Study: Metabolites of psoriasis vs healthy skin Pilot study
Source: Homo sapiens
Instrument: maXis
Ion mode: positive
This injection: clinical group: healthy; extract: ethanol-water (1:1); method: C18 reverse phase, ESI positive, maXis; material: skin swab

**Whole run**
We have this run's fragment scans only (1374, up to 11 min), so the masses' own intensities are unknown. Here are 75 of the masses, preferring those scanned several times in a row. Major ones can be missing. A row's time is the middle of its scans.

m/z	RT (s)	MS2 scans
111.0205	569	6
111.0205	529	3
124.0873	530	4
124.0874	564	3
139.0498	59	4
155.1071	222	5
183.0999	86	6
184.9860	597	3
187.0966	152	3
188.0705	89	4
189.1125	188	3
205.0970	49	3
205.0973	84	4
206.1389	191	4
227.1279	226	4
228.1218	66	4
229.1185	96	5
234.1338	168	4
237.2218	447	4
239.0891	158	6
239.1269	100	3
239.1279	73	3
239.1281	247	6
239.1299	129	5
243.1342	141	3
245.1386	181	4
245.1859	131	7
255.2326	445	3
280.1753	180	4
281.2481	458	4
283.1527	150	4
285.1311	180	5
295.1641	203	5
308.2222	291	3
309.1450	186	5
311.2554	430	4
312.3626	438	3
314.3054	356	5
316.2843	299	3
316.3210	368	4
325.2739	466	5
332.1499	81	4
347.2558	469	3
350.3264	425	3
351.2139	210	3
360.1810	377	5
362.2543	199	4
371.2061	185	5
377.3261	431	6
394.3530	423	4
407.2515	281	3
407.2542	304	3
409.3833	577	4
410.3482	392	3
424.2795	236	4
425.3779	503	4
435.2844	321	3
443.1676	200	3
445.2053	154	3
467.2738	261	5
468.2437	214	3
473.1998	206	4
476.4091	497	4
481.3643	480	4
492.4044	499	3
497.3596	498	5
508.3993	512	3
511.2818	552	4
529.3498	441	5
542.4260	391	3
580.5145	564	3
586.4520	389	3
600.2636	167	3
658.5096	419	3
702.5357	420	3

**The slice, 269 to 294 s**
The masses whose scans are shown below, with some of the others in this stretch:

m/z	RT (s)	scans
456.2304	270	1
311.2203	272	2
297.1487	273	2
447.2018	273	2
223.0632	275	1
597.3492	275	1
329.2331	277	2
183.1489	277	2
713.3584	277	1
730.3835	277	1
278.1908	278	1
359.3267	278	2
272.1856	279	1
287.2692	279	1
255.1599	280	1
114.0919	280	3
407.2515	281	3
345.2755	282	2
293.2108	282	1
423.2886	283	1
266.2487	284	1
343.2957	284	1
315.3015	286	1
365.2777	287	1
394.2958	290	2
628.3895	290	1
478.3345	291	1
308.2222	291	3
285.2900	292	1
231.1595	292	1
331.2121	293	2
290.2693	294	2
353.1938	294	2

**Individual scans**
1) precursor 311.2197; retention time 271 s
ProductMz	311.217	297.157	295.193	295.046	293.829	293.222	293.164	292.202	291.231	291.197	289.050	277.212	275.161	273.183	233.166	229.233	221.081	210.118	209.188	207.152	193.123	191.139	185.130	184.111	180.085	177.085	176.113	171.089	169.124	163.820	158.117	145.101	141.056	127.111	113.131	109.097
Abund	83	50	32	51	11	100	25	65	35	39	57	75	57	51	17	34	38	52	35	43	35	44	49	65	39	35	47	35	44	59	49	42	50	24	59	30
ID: Not annotated.

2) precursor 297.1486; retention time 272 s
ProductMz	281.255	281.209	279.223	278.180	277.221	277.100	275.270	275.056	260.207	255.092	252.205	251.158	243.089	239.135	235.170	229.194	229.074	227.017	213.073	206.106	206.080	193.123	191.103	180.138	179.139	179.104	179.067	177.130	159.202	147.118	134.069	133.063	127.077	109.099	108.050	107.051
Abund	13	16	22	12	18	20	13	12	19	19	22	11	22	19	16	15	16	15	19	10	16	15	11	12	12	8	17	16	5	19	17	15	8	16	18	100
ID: Ion formula C19H21O3+; adduct and structure open. A better scan would help confirm this. Much of the strong signal is not assigned to this ion.

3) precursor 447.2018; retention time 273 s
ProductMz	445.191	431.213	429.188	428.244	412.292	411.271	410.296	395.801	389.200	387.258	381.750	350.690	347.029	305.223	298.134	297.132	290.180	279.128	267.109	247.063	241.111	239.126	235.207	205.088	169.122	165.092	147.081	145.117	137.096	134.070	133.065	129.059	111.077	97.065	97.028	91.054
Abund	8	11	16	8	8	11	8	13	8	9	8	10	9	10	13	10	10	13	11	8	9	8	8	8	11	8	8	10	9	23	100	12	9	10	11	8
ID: Ion formula C24H31O8+; adduct and structure open.
Peak assignments: 91.054: C7H7+; 97.028: C5H5O2+; 97.065: C6H9O+; 133.065: C9H9O+; 137.096: C9H13O+; 147.081: C10H11O+; 169.122: C10H17O2+; 298.134: C22H18O+•

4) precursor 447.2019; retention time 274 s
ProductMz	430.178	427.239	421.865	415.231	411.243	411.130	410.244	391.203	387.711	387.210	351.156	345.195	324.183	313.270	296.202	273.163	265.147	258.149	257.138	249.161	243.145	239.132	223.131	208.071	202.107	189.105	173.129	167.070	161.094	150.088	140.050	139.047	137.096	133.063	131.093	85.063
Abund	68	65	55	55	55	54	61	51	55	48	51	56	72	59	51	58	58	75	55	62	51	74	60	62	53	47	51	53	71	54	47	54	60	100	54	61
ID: Ion formula C24H31O8+; adduct and structure open. A better scan would help confirm this. Much of the strong signal is not assigned to this ion.

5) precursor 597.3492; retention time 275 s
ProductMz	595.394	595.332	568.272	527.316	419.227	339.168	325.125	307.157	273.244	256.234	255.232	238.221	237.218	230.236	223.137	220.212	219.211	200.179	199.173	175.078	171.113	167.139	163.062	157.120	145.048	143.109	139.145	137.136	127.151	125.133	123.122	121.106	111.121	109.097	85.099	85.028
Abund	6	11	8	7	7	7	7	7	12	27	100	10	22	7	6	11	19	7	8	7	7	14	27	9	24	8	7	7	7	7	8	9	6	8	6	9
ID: Ion formula C28H53O13+; adduct and structure open.

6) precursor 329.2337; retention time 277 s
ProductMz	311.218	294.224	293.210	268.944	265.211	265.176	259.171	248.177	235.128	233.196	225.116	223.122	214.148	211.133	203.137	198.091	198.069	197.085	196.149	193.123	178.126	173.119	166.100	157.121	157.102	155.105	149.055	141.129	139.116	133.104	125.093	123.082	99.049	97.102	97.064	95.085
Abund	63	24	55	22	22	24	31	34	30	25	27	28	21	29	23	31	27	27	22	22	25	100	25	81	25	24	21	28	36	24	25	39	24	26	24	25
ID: Ion formula probably C18H33O5+. A better scan would help confirm this. Much of the strong signal is not assigned to this ion.

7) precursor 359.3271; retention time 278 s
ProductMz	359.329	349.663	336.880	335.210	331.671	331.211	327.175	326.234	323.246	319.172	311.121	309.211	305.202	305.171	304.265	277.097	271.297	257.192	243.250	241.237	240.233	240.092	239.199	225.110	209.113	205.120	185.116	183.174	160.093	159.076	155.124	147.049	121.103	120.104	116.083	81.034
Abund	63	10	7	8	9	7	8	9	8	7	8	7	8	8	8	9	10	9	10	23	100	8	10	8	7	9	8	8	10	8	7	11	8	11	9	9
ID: Candidate ion formulas, none certain: C20H43N2O3+, score 0.10. Small ions: 159.076 C6H11N2O3+, 81.034 C5H5O+.

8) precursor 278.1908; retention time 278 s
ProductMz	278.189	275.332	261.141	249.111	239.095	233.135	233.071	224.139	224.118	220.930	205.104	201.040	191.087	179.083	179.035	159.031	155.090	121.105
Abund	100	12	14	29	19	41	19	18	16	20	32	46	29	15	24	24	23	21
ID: Ion formula C20H24N+; adduct and structure open. A better scan would help confirm this. Much of the strong signal is not assigned to this ion.

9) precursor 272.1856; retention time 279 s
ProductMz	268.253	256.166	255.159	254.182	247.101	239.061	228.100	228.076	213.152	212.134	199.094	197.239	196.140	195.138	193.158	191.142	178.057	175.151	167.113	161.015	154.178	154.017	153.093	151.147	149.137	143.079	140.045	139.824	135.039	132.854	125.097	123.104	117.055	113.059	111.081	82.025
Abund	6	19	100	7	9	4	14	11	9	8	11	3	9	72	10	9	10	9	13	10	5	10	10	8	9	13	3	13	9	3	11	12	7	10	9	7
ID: Ion formula C14H26NO4+; adduct and structure open.
Peak assignments: 111.081: C7H11O+; 113.059: C6H9O2+; 117.055: C5H9O3+; 195.138: C12H19O2+ loss of C2H7NO2; 255.159: C14H23O4+ loss of NH3

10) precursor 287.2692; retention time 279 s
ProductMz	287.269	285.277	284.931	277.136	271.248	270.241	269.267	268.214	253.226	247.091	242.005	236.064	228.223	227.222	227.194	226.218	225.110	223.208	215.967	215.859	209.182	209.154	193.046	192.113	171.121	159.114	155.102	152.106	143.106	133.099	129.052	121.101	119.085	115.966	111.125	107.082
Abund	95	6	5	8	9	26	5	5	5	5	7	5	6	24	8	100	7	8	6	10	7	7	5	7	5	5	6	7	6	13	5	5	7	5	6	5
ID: Ion formula probably C16H35N2O2+.

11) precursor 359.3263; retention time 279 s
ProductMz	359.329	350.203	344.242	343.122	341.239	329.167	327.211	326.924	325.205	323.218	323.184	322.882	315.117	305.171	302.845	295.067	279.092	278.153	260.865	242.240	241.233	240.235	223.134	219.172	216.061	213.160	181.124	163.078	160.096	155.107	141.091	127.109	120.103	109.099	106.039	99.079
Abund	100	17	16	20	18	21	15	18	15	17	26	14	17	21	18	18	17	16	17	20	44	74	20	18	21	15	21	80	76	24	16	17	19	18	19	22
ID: Small ions: 155.107 C9H15O2+, 141.091 C8H13O2+, 106.039 C5H4N3+.

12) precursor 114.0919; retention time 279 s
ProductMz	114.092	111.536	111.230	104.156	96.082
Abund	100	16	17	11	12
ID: Ion formula C6H12NO+; adduct and structure open. A better scan would help confirm this.

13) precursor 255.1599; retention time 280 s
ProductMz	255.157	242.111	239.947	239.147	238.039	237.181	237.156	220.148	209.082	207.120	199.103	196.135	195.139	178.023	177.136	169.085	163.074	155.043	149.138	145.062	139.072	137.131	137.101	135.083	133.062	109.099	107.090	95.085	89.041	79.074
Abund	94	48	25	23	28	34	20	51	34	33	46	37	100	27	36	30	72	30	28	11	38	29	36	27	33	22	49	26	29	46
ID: Mass differences fit C2H4O2 to 195.139. Small ions: 95.085 C7H11+.

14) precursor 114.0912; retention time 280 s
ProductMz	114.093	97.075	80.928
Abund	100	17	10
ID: Ion formula C6H12NO+; adduct and structure open. A better scan would help confirm this.

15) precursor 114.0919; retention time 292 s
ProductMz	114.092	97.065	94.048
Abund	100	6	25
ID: Ion formula C6H12NO+; adduct and structure open. A better scan would help confirm this.

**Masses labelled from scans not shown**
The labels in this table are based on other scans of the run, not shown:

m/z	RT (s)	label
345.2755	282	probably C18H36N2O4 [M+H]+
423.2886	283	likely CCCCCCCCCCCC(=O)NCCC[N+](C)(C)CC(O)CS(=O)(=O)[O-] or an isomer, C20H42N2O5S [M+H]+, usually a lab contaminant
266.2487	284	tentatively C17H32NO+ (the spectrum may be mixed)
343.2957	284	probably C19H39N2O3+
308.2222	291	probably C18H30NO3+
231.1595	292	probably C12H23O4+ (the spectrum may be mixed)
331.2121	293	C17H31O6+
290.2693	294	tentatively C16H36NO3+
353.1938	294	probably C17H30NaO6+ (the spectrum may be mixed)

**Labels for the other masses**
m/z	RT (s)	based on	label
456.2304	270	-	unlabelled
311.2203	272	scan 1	unlabelled
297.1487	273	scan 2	probably C19H21O3+ (the spectrum may be mixed)
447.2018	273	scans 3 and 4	C24H31O8+
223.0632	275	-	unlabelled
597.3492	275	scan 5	probably C28H53O13+
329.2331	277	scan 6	tentatively C18H33O5+ (the spectrum may be mixed)
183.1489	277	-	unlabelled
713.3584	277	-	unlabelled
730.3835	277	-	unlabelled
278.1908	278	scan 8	probably C20H24N+ (the spectrum may be mixed)
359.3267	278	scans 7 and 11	unlabelled
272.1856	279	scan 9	C14H26NO4+
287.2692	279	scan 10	tentatively C16H35N2O2+
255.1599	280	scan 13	unlabelled
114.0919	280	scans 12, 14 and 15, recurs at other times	probably C6H12NO+ (perhaps background, or a peak's tail)
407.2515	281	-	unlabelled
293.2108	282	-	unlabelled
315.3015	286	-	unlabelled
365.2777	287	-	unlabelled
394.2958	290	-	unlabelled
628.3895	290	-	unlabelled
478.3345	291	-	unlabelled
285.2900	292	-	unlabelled